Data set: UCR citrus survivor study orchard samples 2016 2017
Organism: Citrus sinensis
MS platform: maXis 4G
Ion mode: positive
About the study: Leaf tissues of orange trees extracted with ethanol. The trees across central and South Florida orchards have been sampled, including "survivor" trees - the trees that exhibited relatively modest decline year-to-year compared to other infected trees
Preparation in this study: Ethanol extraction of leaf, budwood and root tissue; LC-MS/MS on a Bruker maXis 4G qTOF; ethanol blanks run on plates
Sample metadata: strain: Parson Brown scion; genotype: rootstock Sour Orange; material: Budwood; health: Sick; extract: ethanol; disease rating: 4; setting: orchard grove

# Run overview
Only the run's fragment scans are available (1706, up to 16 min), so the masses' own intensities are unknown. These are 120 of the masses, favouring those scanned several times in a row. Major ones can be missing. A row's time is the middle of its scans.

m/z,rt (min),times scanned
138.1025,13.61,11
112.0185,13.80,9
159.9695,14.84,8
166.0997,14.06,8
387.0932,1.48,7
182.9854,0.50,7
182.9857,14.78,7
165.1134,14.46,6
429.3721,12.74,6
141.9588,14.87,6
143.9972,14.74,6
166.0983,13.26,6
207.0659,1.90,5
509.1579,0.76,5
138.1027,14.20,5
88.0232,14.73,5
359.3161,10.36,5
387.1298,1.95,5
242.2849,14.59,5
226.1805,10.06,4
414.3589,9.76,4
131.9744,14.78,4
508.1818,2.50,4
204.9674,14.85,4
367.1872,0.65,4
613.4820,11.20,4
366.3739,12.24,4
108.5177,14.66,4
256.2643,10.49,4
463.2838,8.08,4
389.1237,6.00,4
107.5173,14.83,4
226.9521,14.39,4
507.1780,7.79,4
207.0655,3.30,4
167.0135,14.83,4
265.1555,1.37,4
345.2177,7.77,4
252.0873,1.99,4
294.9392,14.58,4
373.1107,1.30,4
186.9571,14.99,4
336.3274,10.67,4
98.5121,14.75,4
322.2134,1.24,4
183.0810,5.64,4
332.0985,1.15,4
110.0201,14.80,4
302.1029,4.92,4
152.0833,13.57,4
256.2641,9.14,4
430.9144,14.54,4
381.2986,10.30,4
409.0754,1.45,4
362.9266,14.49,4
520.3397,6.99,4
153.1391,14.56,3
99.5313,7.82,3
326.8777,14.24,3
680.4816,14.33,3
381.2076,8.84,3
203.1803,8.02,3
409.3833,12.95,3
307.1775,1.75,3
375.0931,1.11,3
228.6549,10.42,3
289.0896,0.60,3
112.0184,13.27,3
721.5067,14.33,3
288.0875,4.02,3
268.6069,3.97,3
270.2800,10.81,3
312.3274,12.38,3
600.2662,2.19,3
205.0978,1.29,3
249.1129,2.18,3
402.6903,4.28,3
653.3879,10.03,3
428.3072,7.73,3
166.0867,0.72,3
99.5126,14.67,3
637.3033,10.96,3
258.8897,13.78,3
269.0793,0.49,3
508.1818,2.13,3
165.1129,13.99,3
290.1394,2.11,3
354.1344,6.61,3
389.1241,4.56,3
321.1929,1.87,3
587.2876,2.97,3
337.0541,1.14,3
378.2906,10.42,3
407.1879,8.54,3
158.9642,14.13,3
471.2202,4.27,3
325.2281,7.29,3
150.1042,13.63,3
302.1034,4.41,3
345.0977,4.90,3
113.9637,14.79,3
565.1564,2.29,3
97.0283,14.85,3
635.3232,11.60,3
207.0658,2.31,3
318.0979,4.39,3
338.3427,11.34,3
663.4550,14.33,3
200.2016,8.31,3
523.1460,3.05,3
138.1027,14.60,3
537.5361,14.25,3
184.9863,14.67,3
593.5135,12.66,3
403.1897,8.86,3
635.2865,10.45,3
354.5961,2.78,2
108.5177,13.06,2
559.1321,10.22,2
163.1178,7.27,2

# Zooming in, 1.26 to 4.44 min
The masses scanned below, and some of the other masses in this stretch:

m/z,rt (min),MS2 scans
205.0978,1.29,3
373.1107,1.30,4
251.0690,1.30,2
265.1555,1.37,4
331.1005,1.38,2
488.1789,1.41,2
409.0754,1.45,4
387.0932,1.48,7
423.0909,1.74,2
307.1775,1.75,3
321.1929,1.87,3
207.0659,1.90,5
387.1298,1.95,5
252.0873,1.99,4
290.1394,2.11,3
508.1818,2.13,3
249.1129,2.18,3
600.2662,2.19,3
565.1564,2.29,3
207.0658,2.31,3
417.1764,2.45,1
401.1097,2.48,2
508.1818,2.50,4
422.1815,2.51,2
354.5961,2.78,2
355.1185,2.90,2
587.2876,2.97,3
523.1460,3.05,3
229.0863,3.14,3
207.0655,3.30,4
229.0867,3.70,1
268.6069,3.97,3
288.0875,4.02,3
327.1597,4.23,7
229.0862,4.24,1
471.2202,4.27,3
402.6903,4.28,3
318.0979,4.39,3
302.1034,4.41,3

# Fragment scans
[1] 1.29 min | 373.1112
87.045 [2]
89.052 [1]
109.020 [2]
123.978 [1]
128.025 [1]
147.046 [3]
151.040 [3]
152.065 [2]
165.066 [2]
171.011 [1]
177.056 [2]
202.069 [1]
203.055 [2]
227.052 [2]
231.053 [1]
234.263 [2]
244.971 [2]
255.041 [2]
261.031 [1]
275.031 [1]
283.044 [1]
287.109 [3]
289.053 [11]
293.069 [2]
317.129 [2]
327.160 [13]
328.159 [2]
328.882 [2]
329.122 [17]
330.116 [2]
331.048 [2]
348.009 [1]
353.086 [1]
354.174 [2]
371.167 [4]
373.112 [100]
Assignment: Best ion formula, uncertain: C14H22NaO10+. A better scan would help confirm this. Estimated probability 0.80.
Peaks:
87.045 C4H7O2+
147.046 C9H7O2+
151.040 C8H7O3+
177.056 C10H9O3+
227.052 C8H12NaO6+
231.053 C9H11O7+
287.109 C11H20NaO7+
289.053 C9H14NaO9+
329.122 C13H22NaO8+
373.112 C14H22NaO10+ (precursor)

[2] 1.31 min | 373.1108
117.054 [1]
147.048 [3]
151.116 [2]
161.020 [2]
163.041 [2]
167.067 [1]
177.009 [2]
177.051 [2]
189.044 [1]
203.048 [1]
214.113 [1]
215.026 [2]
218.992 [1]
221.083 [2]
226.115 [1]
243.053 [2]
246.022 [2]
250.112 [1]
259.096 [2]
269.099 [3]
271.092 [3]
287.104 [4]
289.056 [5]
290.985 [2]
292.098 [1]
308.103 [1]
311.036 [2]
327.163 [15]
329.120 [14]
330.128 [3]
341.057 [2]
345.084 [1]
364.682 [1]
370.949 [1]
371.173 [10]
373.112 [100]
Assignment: Best ion formula, uncertain: C14H22NaO10+. A better scan would help confirm this.

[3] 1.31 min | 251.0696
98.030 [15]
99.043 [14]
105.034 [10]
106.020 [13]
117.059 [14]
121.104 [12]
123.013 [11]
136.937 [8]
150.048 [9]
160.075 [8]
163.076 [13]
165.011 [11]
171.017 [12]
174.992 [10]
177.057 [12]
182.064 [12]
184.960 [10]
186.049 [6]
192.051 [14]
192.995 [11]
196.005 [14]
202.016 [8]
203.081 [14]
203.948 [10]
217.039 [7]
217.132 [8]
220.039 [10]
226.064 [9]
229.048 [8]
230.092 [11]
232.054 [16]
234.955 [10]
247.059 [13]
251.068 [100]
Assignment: Best ion formula, uncertain: C14H12NaO3+. Another ion of the same compound would help confirm this. Some main peaks are unassigned, so the spectrum may be mixed.

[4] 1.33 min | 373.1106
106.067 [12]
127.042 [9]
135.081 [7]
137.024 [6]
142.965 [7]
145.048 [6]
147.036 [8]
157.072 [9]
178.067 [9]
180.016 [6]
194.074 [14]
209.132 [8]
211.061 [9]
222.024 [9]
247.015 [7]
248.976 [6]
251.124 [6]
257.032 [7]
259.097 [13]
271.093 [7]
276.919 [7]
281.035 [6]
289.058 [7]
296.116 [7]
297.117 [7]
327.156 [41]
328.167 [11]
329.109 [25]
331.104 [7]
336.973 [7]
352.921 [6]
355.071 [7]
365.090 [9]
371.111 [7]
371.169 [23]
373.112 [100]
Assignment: Best ion formula, uncertain: C14H22NaO10+. A better scan would help confirm this.

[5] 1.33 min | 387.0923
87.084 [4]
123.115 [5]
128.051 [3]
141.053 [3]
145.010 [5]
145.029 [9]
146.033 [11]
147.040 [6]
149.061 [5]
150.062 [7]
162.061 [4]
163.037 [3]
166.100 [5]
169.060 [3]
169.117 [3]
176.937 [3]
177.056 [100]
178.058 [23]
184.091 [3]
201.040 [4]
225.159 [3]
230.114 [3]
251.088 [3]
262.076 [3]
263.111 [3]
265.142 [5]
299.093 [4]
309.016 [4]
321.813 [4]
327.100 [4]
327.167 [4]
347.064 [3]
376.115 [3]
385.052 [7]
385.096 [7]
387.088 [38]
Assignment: Ion C16H19O11+, likely [M+H]+ of C16H18O11; structure open. A better scan would help confirm this. Estimated probability 0.92.
Peaks:
145.029 C9H5O2+
149.061 C9H9O2+
177.056 C10H9O3+
201.040 C8H9O6+
Chance of each structure for C16H18O11 [M+H]+:
O-Feruloylgalactaric acid, COc1cc(C=CC(=O)OC(C(=O)O)C(O)C(O)C(O)C(=O)O)ccc1O, p=26%
something else, p=74%

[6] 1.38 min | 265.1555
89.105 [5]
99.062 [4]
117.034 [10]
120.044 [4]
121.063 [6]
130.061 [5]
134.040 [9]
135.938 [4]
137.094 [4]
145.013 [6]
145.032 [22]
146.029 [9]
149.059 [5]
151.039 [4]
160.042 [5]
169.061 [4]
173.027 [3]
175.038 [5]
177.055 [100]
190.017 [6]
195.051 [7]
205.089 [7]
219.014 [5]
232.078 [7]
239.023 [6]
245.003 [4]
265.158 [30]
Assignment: [M+H]+ of C14H20N2O3; probably Feruloylputrescine, COc1cc(C=CC(=O)NCCCCN)ccc1O or a near isomer. A better scan would help confirm this. Estimated probability 0.70.
Peaks:
117.034 C8H5O+
120.044 C7H6NO+
121.063 C3H9N2O3+
151.039 C8H7O3+
169.061 C7H9N2O3+
177.055 C10H9O3+
265.158 C14H21N2O3+ (precursor)
Chance of each structure for C14H20N2O3 [M+H]+:
Feruloylputrescine, COc1cc(C=CC(=O)NCCCCN)ccc1O, p=38%
COc1ccc(C=CC(=O)NCCCCN)cc1O, p=17%
something else, p=45%

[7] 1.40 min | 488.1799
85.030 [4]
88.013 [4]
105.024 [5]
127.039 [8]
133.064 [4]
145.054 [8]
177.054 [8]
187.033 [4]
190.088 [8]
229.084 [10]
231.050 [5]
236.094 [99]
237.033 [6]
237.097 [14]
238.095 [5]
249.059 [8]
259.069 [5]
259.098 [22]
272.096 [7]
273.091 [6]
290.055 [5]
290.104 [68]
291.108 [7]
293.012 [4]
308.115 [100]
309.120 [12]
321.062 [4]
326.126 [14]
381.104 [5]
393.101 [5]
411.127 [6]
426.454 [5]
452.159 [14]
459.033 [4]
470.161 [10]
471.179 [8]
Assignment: Ion C21H30NO12+, likely [M+H]+ of C21H29NO12; structure open. Estimated probability 0.86.
Peaks:
127.039 C6H7O3+
177.054 C10H9O3+
190.088 C11H12NO2+
231.050 C9H11O7+
236.094 C12H14NO4+
238.095 C8H16NO7+
249.059 C9H13O8+
259.098 C15H15O4+
290.104 C15H16NO5+
308.115 C15H18NO6+
326.126 C15H20NO7+
381.104 C14H21O12+
393.101 C15H21O12+
411.127 C19H23O10+
452.159 C21H26NO10+

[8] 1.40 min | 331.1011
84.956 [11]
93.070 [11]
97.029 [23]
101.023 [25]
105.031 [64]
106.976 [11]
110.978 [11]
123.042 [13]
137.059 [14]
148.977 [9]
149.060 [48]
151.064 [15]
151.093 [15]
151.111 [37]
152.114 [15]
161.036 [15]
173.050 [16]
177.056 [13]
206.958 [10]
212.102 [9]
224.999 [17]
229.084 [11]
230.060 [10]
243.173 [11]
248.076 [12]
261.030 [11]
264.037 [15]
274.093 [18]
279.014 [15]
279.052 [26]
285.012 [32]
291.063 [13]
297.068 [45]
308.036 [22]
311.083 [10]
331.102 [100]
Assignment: Ion formula C12H20NaO9+; adduct and structure open. Another ion of the same compound would help confirm this.

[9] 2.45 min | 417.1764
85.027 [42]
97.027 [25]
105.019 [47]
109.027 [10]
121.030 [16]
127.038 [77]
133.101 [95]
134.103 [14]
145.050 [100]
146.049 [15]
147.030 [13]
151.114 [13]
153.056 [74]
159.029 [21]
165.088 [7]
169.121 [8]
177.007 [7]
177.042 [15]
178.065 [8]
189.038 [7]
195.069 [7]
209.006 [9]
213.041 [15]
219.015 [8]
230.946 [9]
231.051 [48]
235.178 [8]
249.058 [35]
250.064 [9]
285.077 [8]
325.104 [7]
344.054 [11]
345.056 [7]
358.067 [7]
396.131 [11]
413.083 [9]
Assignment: Ion C19H29O10+, likely [M+H]+ of C19H28O10; structure open. Estimated probability 0.73.
Peaks:
97.027 C5H5O2+
105.019 C3H5O4+
121.030 C7H5O2+
127.038 C6H7O3+
133.101 C10H13+
145.050 C6H9O4+
147.030 C5H7O5+
153.056 C8H9O3+
159.029 C6H7O5+
189.038 C7H9O6+
213.041 C9H9O6+
219.015 C7H7O8+
231.051 C9H11O7+
285.077 C16H13O5+

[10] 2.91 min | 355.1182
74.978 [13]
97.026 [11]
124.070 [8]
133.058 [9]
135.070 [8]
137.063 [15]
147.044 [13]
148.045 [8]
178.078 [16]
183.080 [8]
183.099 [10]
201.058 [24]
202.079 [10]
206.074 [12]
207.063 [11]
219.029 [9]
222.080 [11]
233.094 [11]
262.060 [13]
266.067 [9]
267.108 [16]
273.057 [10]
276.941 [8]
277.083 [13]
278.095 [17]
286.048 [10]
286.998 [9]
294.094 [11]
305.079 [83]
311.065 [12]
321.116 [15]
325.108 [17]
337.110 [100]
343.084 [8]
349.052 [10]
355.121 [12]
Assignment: Ion C20H19O6+, likely [M+H]+ of C20H18O6; structure open. Estimated probability 0.72.
Peaks:
147.044 C9H7O2+
183.080 C13H11O+
219.029 C11H7O5+
305.079 C19H13O4+
325.108 C19H17O5+
337.110 C20H17O5+
355.121 C20H19O6+ (precursor)

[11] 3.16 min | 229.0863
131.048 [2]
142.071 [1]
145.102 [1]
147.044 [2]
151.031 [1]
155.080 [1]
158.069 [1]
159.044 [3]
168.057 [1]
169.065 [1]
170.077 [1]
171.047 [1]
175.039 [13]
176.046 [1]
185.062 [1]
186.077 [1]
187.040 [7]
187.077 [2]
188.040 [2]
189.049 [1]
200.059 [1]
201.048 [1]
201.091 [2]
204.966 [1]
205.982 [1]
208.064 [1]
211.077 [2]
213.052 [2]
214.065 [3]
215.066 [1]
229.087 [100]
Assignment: Ion C14H13O3+, likely [M+H]+ of C14H12O3; structure open. Estimated probability 0.95.
Peaks:
145.102 C11H13+
147.044 C9H7O2+
159.044 C10H7O2+
169.065 C12H9O+
175.039 C10H7O3+
187.040 C11H7O3+
187.077 C12H11O2+
201.091 C13H13O2+
211.077 C14H11O2+
229.087 C14H13O3+ (precursor)
Chance of each structure for C14H12O3 [M+H]+:
Seselin, CC1(C)C=Cc2c(ccc3ccc(=O)oc23)O1, p=19%
Xanthyletin, CC1(C)C=Cc2cc3ccc(=O)oc3cc2O1, p=11%
something else, p=70%

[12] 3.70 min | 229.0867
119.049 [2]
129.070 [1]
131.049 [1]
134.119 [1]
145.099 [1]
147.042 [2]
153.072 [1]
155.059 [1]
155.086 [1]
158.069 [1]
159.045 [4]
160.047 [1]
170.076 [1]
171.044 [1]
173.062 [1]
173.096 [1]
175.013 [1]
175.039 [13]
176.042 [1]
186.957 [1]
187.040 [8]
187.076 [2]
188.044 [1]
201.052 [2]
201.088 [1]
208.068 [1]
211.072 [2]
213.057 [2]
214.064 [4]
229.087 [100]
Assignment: Ion formula C14H13O3+; adduct and structure open. Estimated probability 1.00.
Peaks:
119.049 C8H7O+
129.070 C10H9+
131.049 C9H7O+
155.086 C12H11+
159.045 C10H7O2+
171.044 C11H7O2+
173.096 C12H13O+
175.039 C10H7O3+
187.040 C11H7O3+
187.076 C12H11O2+
213.057 C13H9O3+
229.087 C14H13O3+ (precursor)

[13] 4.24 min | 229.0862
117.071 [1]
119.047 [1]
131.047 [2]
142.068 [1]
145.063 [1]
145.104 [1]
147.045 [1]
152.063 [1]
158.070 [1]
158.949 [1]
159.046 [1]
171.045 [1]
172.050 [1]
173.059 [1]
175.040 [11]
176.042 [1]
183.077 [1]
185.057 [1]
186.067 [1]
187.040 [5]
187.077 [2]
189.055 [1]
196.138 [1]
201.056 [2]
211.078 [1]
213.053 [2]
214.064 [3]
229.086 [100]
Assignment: Ion formula C14H13O3+; adduct and structure open. Estimated probability 1.00.
Peaks:
117.071 C9H9+
147.045 C9H7O2+
171.045 C11H7O2+
175.040 C10H7O3+
187.040 C11H7O3+
187.077 C12H11O2+
189.055 C11H9O3+
201.056 C12H9O3+
213.053 C13H9O3+
229.086 C14H13O3+ (precursor)

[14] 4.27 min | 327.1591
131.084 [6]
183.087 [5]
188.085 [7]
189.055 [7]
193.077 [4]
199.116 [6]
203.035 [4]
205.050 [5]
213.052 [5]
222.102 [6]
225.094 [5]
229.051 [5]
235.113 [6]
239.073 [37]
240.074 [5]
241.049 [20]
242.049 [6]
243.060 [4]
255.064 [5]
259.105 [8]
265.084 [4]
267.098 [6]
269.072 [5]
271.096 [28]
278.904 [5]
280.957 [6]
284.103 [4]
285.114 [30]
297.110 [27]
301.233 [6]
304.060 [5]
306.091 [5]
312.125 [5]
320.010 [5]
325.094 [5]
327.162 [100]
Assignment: Ion formula C20H23O4+; adduct and structure open. Estimated probability 0.94.
Peaks:
189.055 C11H9O3+
203.035 C11H7O4+
205.050 C11H9O4+
229.051 C13H9O4+
235.113 C17H15O+
239.073 C15H11O3+
241.049 C14H9O4+
255.064 C15H11O4+
265.084 C17H13O3+
271.096 C16H15O4+
285.114 C17H17O4+
327.162 C20H23O4+ (precursor)
Chance of each structure for C20H22O4 [M+H]+:
Dehydrodieugenol, C=CCc1cc(OC)c(O)c(-c2cc(CC=C)cc(OC)c2O)c1, p=4%
Pulverochromenol, CC(C)=CCc1c2c(cc3c(=O)cc(CO)oc13)C=CC(C)(C)O2, p=4%
COc1cc(C=Cc2cc(O)c(CC=C(C)C)c(O)c2)ccc1O, p=3%
something else, p=89%

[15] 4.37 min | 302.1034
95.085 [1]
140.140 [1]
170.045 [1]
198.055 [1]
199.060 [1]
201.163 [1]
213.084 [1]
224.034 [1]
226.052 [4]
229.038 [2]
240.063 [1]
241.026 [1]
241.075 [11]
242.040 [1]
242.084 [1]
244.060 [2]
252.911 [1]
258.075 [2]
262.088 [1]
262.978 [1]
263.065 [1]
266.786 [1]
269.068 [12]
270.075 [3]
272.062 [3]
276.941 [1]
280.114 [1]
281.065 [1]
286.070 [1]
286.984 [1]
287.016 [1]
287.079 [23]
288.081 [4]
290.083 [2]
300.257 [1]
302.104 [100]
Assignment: Ion C16H16NO5+, likely [M+H]+ of C16H15NO5; structure open. Estimated probability 0.96. Likely class: Quinolines and derivatives.
Peaks:
198.055 C12H8NO2+
226.052 C13H8NO3+
242.084 C14H12NO3+
244.060 C13H10NO4+
258.075 C14H12NO4+
270.075 C15H12NO4+
286.070 C15H12NO5+
302.104 C16H16NO5+ (precursor)
Chance of each structure for C16H15NO5 [M+H]+:
Citpressine I, COc1cc(O)c2c(=O)c3ccc(O)c(OC)c3n(C)c2c1, p=15%
grandisine I, COc1cc(O)c2c(=O)c3ccc(OC)c(O)c3n(C)c2c1, p=5%
something else, p=80%

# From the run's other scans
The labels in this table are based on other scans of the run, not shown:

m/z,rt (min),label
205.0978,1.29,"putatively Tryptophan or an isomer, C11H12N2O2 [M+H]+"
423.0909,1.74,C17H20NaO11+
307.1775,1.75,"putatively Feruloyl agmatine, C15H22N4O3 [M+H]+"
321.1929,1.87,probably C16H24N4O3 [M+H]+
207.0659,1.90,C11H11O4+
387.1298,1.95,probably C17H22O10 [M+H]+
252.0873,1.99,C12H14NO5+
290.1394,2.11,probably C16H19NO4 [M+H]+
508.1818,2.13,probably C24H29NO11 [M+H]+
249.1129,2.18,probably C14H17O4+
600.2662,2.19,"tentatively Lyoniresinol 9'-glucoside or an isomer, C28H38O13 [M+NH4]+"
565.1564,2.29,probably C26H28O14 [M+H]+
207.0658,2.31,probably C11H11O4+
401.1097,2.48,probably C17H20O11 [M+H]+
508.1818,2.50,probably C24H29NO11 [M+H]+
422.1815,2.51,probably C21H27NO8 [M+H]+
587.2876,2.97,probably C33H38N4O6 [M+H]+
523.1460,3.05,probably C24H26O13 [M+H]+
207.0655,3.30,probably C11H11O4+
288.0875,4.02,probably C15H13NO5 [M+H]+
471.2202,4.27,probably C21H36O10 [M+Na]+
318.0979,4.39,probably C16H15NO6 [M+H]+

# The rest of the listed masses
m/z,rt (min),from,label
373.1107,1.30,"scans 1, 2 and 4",tentatively C14H22NaO10+
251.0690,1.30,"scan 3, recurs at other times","tentatively C14H12NaO3+ (the spectrum may be mixed) (perhaps background, or a peak's tail)"
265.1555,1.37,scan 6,"likely Feruloylputrescine or an isomer, C14H20N2O3 [M+H]+"
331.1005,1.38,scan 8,probably C12H20NaO9+
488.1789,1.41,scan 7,probably C21H29NO12 [M+H]+
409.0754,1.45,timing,probably [M+Na]+ of the molecule that gives 387.0932 (C16H18O11)
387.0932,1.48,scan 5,probably C16H18O11 [M+H]+
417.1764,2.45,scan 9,probably C19H28O10 [M+H]+
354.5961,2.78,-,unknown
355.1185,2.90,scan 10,probably C20H18O6 [M+H]+
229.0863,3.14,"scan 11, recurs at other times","probably C14H12O3 [M+H]+ (perhaps background, or a peak's tail)"
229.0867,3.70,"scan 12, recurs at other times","C14H13O3+ (perhaps background, or a peak's tail)"
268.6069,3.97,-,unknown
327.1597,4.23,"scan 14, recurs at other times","C20H23O4+ (perhaps background, or a peak's tail)"
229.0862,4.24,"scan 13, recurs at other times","C14H13O3+ (perhaps background, or a peak's tail)"
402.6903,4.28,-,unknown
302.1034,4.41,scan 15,probably C16H15NO5 [M+H]+

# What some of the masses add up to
- At 1.48 min, 2 masses probably come from one molecule, C16H18O11: 387.0932 [M+H]+ and 409.0754 [M+Na]+.